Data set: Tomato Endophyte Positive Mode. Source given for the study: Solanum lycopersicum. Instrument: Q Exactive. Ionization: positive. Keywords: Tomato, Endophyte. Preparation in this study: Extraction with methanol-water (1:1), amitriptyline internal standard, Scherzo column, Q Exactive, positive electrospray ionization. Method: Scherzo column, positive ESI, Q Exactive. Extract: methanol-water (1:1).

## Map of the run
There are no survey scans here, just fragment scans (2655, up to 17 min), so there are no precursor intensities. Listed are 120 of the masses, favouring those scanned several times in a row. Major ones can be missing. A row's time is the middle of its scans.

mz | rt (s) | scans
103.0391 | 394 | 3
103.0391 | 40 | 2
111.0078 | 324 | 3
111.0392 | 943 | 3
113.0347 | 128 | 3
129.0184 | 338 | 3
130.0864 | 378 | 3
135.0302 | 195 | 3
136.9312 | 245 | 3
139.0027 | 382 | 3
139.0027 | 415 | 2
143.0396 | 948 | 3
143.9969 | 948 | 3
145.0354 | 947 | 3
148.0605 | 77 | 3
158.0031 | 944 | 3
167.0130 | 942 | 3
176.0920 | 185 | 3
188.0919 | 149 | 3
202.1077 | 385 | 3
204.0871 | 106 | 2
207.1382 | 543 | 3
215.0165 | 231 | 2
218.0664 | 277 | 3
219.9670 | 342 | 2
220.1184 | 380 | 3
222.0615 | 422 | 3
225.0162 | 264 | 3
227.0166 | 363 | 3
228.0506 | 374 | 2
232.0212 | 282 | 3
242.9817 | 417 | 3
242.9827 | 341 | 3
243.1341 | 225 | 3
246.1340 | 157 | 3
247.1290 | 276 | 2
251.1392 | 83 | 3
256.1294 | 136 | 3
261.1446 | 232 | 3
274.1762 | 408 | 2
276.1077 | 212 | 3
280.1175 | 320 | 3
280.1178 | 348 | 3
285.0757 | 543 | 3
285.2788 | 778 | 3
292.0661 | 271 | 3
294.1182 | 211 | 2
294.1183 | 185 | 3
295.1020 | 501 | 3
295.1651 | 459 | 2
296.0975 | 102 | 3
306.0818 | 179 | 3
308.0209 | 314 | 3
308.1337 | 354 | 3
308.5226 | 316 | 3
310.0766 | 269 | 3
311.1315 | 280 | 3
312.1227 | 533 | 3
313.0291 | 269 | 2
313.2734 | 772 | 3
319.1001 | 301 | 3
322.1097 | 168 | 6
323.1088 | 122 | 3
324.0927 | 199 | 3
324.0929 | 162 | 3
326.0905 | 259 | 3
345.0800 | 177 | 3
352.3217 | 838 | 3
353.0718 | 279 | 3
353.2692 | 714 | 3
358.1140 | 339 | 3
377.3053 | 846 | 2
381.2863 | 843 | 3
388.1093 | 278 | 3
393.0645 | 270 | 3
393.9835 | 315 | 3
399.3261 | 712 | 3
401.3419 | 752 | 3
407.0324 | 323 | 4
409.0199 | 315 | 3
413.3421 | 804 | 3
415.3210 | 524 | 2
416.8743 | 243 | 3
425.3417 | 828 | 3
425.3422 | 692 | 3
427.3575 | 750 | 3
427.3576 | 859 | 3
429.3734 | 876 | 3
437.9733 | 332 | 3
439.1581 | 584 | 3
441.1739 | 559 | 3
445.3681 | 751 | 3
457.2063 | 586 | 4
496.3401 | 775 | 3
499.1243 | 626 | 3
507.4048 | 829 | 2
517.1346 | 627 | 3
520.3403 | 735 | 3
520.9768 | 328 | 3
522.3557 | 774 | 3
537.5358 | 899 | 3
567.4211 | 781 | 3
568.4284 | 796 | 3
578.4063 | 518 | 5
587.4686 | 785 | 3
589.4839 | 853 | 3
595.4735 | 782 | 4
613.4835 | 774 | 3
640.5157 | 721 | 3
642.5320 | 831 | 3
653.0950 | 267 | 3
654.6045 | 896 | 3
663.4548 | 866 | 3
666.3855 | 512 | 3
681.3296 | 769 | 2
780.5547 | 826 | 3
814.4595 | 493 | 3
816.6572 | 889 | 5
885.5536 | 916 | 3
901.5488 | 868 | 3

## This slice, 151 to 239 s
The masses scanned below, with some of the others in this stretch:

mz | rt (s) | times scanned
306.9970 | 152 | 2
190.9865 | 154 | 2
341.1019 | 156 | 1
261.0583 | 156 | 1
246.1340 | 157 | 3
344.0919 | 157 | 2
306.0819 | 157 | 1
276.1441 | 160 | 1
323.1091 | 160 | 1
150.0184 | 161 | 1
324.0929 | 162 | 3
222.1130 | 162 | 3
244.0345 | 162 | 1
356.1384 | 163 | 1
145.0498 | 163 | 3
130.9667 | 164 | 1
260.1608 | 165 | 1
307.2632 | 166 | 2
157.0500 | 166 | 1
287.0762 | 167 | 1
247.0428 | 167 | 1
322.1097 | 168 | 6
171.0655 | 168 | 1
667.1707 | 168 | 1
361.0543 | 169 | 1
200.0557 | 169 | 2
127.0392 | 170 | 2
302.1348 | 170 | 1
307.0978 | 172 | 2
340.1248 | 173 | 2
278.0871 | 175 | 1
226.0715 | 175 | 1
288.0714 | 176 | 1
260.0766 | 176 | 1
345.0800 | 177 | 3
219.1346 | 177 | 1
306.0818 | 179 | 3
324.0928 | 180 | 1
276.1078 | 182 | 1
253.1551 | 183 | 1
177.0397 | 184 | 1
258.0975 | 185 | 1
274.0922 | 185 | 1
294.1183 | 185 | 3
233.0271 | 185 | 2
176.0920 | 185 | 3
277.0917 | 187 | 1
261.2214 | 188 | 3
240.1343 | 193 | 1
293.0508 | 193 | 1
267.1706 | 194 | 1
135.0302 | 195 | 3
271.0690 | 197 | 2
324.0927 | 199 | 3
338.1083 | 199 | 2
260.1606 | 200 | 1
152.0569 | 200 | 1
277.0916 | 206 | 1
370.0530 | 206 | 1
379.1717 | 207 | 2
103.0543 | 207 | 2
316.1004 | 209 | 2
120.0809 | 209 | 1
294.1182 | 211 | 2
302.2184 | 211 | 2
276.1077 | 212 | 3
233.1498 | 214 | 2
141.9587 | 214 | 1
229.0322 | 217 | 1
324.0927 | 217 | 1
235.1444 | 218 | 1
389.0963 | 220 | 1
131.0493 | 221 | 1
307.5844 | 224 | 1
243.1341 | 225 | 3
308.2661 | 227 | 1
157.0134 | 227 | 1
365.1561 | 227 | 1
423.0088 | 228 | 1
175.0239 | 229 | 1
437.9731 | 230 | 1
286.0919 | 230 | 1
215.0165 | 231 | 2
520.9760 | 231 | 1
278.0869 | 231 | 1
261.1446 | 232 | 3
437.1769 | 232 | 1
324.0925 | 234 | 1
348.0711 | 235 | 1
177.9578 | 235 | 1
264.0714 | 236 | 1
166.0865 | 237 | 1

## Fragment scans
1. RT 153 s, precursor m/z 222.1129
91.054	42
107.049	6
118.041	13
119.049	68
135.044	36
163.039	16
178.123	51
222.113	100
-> Composition C12H16NO3+; not identified further.

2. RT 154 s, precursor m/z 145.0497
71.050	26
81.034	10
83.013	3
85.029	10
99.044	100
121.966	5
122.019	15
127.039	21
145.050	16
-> Composition C6H9O4+; not identified further.

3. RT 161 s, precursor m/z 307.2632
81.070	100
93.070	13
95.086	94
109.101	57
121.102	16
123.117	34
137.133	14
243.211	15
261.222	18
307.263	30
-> Losses from the precursor: C2H6O to 261.222. C20H35O2+; most likely C20H34O2 as [M+H]+. No structure assigned. Class: Fatty Acyls.

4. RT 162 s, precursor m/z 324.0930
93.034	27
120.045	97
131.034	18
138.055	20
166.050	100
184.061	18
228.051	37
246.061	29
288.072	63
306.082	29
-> Composition C11H18NO10+; not identified further.

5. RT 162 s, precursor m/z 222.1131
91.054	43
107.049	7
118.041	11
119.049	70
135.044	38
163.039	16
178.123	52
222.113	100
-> Composition C12H16NO3+; not identified further.

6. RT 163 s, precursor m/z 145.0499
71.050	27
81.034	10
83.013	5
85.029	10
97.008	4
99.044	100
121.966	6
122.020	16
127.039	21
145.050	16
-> Composition C6H9O4+; not identified further.

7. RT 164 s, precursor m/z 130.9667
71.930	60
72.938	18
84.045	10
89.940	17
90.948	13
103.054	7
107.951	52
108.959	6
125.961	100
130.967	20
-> Reads as inorganic or metal-containing ion.

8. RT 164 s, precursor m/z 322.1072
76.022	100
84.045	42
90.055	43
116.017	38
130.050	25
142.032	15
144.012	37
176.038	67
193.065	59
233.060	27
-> Losses from the precursor: C5H7NO3 to 193.065. Assigned product ions: 193.065 C6H13N2O3S+, 176.038 C6H10NO3S+, 90.055 C3H8NO2+, 76.022 C2H6NS+. Tentatively COC(=O)CNC(=O)C(CS)NC(=O)CCC(N)C(=O)O or a related isomer (C11H19N3O6S, [M+H]+).

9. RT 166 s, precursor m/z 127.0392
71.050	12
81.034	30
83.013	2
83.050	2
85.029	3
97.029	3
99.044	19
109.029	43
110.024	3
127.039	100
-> Assigned ions: 109.029 C6H5O2+, 99.044 C5H7O2+, 85.029 C4H5O2+, 83.013 C4H3O2+, 81.034 C5H5O+, 71.050 C4H7O+. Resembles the [M+H]+ spectrum of a known compound (Cc1cc(O)c(C)o1, m/z 113.0597); the precursor differs by +O -H2. That gives C6H6O3 ([M+H]+). Most simply CH2 oxidized to a carbonyl, position undetermined. Treat the relationship as a lead only.

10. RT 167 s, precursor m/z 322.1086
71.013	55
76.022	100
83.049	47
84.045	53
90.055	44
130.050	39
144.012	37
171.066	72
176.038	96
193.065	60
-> C11H20N3O6S+; most likely C11H19N3O6S as [M+H]+. No structure assigned. Class: Carboxylic acids and derivatives.
Candidates for C11H19N3O6S [M+H]+, with the chance of each:
  COC(=O)CNC(=O)C(CS)NC(=O)CCC(N)C(=O)O 44%
  other 56%

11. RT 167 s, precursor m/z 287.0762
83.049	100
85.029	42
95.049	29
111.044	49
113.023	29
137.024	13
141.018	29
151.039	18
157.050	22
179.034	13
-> Tentative composition C12H15O8+.

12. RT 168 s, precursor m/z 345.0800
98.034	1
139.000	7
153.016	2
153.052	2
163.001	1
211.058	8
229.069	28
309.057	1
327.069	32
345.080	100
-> Composition C12H18NaO10+; not identified further.

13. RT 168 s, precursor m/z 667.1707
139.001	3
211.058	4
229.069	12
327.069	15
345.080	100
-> C24H36NaO20+; most likely C12H18O10 as [2M+Na]+. No structure assigned. Another ion of the same compound would help confirm this.

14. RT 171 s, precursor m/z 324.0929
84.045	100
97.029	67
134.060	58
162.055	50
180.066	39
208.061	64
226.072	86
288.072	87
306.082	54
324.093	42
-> Fragments: 288.072 C11H14NO8+, 226.072 C10H12NO5+, 97.029 C5H5O2+, 84.045 C4H6NO+. C11H18NO10+; most likely C11H17NO10 as [M+H]+. No structure assigned.
Candidates for C11H17NO10 [M+H]+, with the chance of each:
  O=C(O)CCC(NC(=O)C1OC(O)C(O)C(O)C1O)C(=O)O (in silico) 12%
  O=C(O)C(CCNC(=O)C1OC(O)C(O)C(O)C1O)C(=O)O 6%
  other 82%

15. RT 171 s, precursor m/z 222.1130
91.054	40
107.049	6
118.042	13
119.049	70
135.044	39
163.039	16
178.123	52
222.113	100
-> Composition C12H16NO3+; not identified further.

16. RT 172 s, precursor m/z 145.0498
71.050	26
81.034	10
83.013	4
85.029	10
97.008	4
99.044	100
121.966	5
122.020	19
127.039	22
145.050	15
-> Assigned ions: 127.039 C6H7O3+, 99.044 C5H7O2+, 81.034 C5H5O+, 71.050 C4H7O+. Composition C6H9O4+; not identified further.

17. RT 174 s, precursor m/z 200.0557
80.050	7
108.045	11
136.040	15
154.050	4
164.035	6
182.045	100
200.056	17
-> C8H10NO5+; most likely C8H9NO5 as [M+H]+. No structure assigned.
Candidates for C8H9NO5 [M+H]+, with the chance of each:
  3-hydroxy-4,5-bis(hydroxymethyl)pyridine-2-carboxylic acid, O=C(O)c1ncc(CO)c(CO)c1O 14%
  other 86%

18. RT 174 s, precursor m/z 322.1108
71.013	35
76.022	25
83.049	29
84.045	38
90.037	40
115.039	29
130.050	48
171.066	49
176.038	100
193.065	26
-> Assigned ions: 176.038 C6H10NO3S+, 171.066 C8H11O4+, 130.050 C5H8NO3+, 90.037 C3H8NS+, 84.045 C4H6NO+, 71.013 C3H3O2+. Level 4: C16H19NO4S | [M+H]+.

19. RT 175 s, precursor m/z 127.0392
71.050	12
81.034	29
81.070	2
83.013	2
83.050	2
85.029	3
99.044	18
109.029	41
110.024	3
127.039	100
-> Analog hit: a known compound | Cc1cc(O)c(C)o1 | [M+H]+ | delta +13.9793 | +O -H2. Formula C6H6O3, [M+H]+. Probably CH2 oxidized to a carbonyl; the site is not known. The formula is firmer than the structure.

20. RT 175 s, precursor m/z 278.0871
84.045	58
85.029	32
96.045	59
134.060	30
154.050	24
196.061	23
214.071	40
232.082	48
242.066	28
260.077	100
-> Fragments: 260.077 C10H14NO7+, 232.082 C9H14NO6+, 214.071 C9H12NO5+, 96.045 C5H6NO+, 85.029 C4H5O2+, 84.045 C4H6NO+. Tentative composition C10H16NO8+.

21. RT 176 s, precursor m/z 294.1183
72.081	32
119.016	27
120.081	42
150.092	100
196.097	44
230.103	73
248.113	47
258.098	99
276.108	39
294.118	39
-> Peaks explained: 258.098 C11H16NO6+, 230.103 C10H16NO5+, 150.092 C9H12NO+. C11H20NO8+; most likely C11H19NO8 as [M+H]+. No structure assigned. Class: Carboxylic acids and derivatives.
Candidates for C11H19NO8 [M+H]+, with the chance of each:
  CC(C)C(NC(=O)C1OC(O)C(O)C(O)C1O)C(=O)O (in silico) 17%
  CC(C)C(NC(=O)C(O)C(O)C(O)C(O)C=O)C(=O)O (in silico) 3%
  other 80%

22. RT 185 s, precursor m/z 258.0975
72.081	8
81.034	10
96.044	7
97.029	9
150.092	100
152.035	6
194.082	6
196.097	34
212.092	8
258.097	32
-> Elutes with scan 21, and the two masses fit one molecule, C11H19NO8, as [M+H]+ there and [M+H-2H2O]+ here. So this ion is probably C11H16NO6+.

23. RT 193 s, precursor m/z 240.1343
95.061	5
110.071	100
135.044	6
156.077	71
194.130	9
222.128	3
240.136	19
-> Peaks explained: 194.130 C10H16N3O+, 156.077 C6H10N3O2+, 110.071 C5H8N3+, 95.061 C5H7N2+. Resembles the [M+H]+ spectrum of C4:0 N-Acyl Histidine (CCCC(=O)NC(Cc1c[nH]cn1)C(=O)O, m/z 226.1186); the precursor differs by +CH2. So [M+H]+ of C11H17N3O3. Most simply one more CH2 (methylated form or homolog), position undetermined.

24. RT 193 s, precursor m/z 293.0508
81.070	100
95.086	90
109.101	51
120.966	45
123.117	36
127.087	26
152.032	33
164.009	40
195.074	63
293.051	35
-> C7H15N2NaO7P+; most likely C7H15N2O7P as [M+Na]+. No structure assigned. Class: Carboxylic acids and derivatives. Another ion of the same compound would help confirm this.

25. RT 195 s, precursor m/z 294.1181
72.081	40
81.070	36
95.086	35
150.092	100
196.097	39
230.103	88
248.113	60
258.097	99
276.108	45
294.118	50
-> C11H20NO8+; most likely C11H19NO8 as [M+H]+. No structure assigned. Class: Carboxylic acids and derivatives.
Candidates for C11H19NO8 [M+H]+, with the chance of each:
  CC(C)C(NC(=O)C1OC(O)C(O)C(O)C1O)C(=O)O (in silico) 17%
  CC(C)C(NC(=O)C(O)C(O)C(O)C(O)C=O)C(=O)O (in silico) 3%
  other 80%

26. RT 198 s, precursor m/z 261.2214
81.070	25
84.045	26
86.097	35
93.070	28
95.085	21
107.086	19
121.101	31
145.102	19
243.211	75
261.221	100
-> Losses from the precursor: H2O to 243.211. By mass alone: 145.102 C11H13+, 121.101 C9H13+, 95.085 C7H11+, 93.070 C7H9+, 81.070 C6H9+.

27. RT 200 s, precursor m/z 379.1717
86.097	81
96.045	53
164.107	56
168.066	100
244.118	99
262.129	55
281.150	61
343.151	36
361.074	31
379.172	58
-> C15H27N2O9+; most likely C15H26N2O9 as [M+H]+. No structure assigned. Class: Carboxylic acids and derivatives.

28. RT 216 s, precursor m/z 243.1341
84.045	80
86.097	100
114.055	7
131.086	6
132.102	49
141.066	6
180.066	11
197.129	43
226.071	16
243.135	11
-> Fragments: 197.129 C10H17N2O2+, 132.102 C6H14NO2+, 86.097 C5H12N+, 84.045 C4H6NO+. C11H19N2O4+; most likely C11H18N2O4 as [M+H]+. No structure assigned. Class: Carboxylic acids and derivatives.
Candidates for C11H18N2O4 [M+H]+, with the chance of each:
  Pyroglutamylleucine, CC(C)CC(NC(=O)C1CCC(=O)N1)C(=O)O 13%
  CC(C)CC1NC(=O)C(CCC(=O)O)NC1=O 3%
  other 84%

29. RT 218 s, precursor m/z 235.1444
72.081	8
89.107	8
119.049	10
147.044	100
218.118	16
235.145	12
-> Neutral losses: H3N (ammonia) to 218.118, C9H6O2 (a coumaroyl unit) to 89.107. Characteristic ions: 147.044 coumaroyl acylium. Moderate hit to Coumaroyl putrescin, NCCCCNC(=O)C=Cc1ccc(O)cc1; C13H18N2O2 as [M+H]+. The formula is firmer than the structure. Compound class: Phenylpropanoids and polyketides / Cinnamic acids and derivatives.

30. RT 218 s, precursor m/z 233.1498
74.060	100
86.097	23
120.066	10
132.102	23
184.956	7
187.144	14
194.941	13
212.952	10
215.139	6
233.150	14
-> C10H21N2O4+; most likely C10H20N2O4 as [M+H]+. No structure assigned. Class: Carboxylic acids and derivatives.

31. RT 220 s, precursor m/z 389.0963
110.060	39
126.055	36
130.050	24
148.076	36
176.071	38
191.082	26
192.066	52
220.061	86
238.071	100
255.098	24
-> C11H22N2O11P+; most likely C11H21N2O11P as [M+H]+. No structure assigned.
Candidates for C11H21N2O11P [M+H]+, with the chance of each:
  NC(=O)CCC(NCC(=O)C(O)C(O)C(O)COP(=O)(O)O)C(=O)O (in silico) 11%
  NC(=O)CCC(N)C(=O)OCC(=O)C(O)C(O)C(O)COP(=O)(O)O 4%
  other 85%

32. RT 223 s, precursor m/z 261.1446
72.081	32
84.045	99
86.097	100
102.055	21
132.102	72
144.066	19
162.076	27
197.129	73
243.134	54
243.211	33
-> Fragments: 197.129 C10H17N2O2+, 86.097 C5H12N+, 84.045 C4H6NO+. C11H21N2O5+; most likely C11H20N2O5 as [M+H]+. No structure assigned.
Candidates for C11H20N2O5 [M+H]+, with the chance of each:
  Glu-Leu, CC(C)CC(NC(=O)C(N)CCC(=O)O)C(=O)O 34%
  other 66%

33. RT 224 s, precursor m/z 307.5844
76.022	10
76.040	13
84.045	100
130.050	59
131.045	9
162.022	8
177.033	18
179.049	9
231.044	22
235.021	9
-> By mass alone: 84.045 C4H6NO+, 76.040 C2H6NO2+. Commonly read as 84.045 (glutamate or glutamine fragment), though other structures fit.

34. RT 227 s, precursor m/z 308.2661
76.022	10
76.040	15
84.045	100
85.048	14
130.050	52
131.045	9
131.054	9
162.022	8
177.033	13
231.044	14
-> By mass alone: 84.045 C4H6NO+, 76.040 C2H6NO2+. Commonly read as 84.045 (glutamate or glutamine fragment), though other structures fit.

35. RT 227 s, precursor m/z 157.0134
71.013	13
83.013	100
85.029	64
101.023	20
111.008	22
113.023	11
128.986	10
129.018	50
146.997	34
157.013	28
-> Fragments: 85.029 C4H5O2+, 83.013 C4H3O2+. Composition C6H5O5+; not identified further.

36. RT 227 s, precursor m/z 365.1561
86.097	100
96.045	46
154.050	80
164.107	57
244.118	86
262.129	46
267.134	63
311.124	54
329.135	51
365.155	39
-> C14H25N2O9+; most likely C14H24N2O9 as [M+H]+. No structure assigned. Class: Carboxylic acids and derivatives.
Candidates for C14H24N2O9 [M+H]+, with the chance of each:
  CC(C)CC(NC(=O)C1OC(O)C(O)C(O)C1O)C(=O)NCC(=O)O (in silico) 15%
  other 85%

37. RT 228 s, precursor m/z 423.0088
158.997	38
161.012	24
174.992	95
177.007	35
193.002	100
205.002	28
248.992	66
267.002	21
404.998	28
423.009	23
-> Precursor ion composition C10H17O14P2+; no structure assigned.

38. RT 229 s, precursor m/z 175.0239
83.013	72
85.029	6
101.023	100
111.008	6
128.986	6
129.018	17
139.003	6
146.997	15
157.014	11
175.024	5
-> Composition C6H7O6+; not identified further.

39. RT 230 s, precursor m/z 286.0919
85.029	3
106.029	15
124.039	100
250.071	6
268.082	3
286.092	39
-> Composition C12H16NO7+; not identified further. Class: Pyridines and derivatives.
Candidates, with the chance of each:
  Buchananine, O=C(OCC1OC(O)C(O)C(O)C1O)c1cccnc1 as [M+H]+ 25%
  O=CC(O)C(O)C(O)C(O)COC(=O)c1ccncc1 as [M+H]+ 6%
  O=CC(O)C(O)C(O)C(O)COC(=O)c1cccnc1 as [M+H]+ 5%
  N-Glucosylnicotinate, O=C(O)c1ccc[n+](C2OC(CO)C(O)C(O)C2O)c1 as [M]+ 3%
  other 61%

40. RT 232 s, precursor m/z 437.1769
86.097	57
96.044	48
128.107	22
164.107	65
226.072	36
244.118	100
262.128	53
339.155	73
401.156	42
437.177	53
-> Peaks explained: 339.155 C16H23N2O6+, 244.118 C11H18NO5+, 164.107 C10H14NO+. Composition C17H29N2O11+; not identified further. Class: Carboxylic acids and derivatives.

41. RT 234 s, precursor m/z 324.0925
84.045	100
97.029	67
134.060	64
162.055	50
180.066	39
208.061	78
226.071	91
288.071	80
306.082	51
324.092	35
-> C11H18NO10+; most likely C11H17NO10 as [M+H]+. No structure assigned. Class: Carboxylic acids and derivatives.
Candidates for C11H17NO10 [M+H]+, with the chance of each:
  O=C(O)CCC(NC(=O)C1OC(O)C(O)C(O)C1O)C(=O)O (in silico) 12%
  O=C(O)C(CCNC(=O)C1OC(O)C(O)C(O)C1O)C(=O)O 6%
  other 82%

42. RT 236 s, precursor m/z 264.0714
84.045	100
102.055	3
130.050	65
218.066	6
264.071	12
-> C9H14NO8+; most likely C9H13NO8 as [M+H]+. No structure assigned. Class: Carboxylic acids and derivatives.

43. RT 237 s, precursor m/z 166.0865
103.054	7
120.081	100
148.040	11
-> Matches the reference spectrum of Phenylalanine. Formula C9H11NO2, ion [M+H]+, structure NC(Cc1ccccc1)C(=O)O. Class: Organic acids and derivatives / Carboxylic acids and derivatives.

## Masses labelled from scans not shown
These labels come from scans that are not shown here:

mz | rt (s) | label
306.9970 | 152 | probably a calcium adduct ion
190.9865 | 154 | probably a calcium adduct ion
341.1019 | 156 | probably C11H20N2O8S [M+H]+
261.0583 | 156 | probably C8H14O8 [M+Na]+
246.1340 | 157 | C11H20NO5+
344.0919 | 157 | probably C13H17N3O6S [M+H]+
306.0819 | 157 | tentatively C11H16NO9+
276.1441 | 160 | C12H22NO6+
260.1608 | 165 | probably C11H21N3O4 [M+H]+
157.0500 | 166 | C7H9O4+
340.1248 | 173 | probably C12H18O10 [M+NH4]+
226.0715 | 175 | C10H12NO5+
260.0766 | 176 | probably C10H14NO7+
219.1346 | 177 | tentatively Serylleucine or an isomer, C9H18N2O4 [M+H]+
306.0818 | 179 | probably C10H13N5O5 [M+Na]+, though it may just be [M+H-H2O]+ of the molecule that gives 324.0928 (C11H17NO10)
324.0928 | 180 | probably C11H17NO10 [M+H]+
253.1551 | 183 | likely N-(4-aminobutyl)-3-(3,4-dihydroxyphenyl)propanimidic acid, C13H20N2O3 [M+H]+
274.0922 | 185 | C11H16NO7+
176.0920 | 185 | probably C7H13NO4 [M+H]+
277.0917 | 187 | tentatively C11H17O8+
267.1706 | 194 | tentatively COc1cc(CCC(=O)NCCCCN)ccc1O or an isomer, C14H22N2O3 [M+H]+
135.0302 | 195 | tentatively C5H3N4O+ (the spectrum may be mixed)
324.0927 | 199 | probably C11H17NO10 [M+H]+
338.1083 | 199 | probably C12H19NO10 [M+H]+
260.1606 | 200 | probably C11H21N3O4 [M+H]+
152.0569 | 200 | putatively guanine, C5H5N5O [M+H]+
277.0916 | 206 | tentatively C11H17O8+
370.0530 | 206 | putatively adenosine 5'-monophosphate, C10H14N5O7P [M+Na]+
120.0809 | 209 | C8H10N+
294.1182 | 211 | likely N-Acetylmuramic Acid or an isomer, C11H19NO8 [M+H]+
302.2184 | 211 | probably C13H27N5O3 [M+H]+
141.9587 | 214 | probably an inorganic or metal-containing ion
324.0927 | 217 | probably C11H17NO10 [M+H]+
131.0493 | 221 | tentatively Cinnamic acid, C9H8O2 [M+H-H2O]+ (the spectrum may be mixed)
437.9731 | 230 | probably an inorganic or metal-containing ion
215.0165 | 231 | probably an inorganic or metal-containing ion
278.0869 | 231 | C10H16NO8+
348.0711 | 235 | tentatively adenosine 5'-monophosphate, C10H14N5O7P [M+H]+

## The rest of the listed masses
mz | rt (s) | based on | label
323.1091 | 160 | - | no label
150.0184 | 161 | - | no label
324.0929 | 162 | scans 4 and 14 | probably C11H17NO10 [M+H]+
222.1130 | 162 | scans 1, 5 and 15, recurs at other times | C12H16NO3+ (perhaps background, or a peak's tail)
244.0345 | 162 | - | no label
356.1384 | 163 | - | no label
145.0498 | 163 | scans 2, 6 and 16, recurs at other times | C6H9O4+ (perhaps background, or a peak's tail)
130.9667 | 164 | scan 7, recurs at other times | probably an inorganic or metal-containing ion (perhaps background, or a peak's tail)
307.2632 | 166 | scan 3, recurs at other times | probably C20H34O2 [M+H]+ (perhaps background, or a peak's tail)
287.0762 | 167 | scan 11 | tentatively C12H15O8+
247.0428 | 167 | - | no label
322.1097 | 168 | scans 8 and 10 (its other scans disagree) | tentatively COC(=O)CNC(=O)C(CS)NC(=O)CCC(N)C(=O)O or an isomer, C11H19N3O6S [M+H]+
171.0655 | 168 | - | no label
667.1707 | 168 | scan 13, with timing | probably [2M+Na]+ of the molecule that gives 340.1248 (C12H18O10)
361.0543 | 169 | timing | probably [M+K]+ of the molecule that gives 340.1248 (C12H18O10)
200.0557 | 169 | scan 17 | probably C8H9NO5 [M+H]+
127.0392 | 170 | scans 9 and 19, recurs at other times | probably C6H6O3 [M+H]+ (perhaps background, or a peak's tail)
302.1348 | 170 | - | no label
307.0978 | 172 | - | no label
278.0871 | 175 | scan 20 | tentatively C10H16NO8+
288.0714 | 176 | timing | probably [M+H-2H2O]+ of the molecule that gives 324.0928 (C11H17NO10)
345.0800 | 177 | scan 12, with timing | probably [M+Na]+ of the molecule that gives 340.1248 (C12H18O10)
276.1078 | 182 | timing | probably [M+H-H2O]+ of the molecule that gives 294.1183 (C11H19NO8)
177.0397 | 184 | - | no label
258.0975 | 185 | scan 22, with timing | probably [M+H-2H2O]+ of the molecule that gives 294.1183 (C11H19NO8)
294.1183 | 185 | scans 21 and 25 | probably C11H19NO8 [M+H]+
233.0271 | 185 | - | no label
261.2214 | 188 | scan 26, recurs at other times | no label (perhaps background, or a peak's tail)
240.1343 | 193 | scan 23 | probably C11H17N3O3 [M+H]+
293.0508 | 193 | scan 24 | probably C7H15N2O7P [M+Na]+
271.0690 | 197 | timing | probably [M+H]+ of the molecule that gives 293.0508 (C7H15N2O7P)
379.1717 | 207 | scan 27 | probably C15H26N2O9 [M+H]+
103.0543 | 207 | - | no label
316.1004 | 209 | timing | probably [M+Na]+ of the molecule that gives 294.1182 (likely N-Acetylmuramic Acid or an isomer)
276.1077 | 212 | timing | probably [M+H-H2O]+ of the molecule that gives 294.1182 (likely N-Acetylmuramic Acid or an isomer)
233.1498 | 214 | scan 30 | probably C10H20N2O4 [M+H]+
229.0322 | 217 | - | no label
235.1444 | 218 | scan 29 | tentatively Coumaroyl putrescin or an isomer, C13H18N2O2 [M+H]+
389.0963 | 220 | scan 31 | probably C11H21N2O11P [M+H]+
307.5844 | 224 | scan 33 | no label
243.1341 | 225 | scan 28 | probably C11H18N2O4 [M+H]+
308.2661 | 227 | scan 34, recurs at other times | no label (perhaps background, or a peak's tail)
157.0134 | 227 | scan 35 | C6H5O5+
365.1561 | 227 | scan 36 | probably C14H24N2O9 [M+H]+
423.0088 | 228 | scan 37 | C10H17O14P2+
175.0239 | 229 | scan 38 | C6H7O6+
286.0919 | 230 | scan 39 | C12H16NO7+
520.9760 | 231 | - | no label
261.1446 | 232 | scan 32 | probably C11H20N2O5 [M+H]+
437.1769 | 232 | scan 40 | C17H29N2O11+
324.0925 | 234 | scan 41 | probably C11H17NO10 [M+H]+
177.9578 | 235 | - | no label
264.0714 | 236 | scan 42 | probably C9H13NO8 [M+H]+
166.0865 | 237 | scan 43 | putatively Phenylalanine, C9H11NO2 [M+H]+

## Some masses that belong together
- At 173 s, 4 masses probably come from one molecule, C12H18O10: 340.1248 [M+NH4]+, 345.0800 [M+Na]+, 361.0543 [M+K]+ and 667.1707 [2M+Na]+.
- At 180 s, 2 masses probably come from one molecule, C11H17NO10: 324.0928 [M+H]+ and 288.0714 [M+H-2H2O]+.
- At 185 s, 3 masses probably come from one molecule, C11H19NO8: 294.1183 [M+H]+, 276.1078 [M+H-H2O]+ and 258.0975 [M+H-2H2O]+.
- At 193 s, 2 masses probably come from one molecule, C7H15N2O7P: 293.0508 [M+Na]+ and 271.0690 [M+H]+.
- At 211 s, 3 masses probably come from one molecule, likely N-Acetylmuramic Acid or an isomer (C11H19NO8): 294.1182 [M+H]+, 316.1004 [M+Na]+ and 276.1077 [M+H-H2O]+.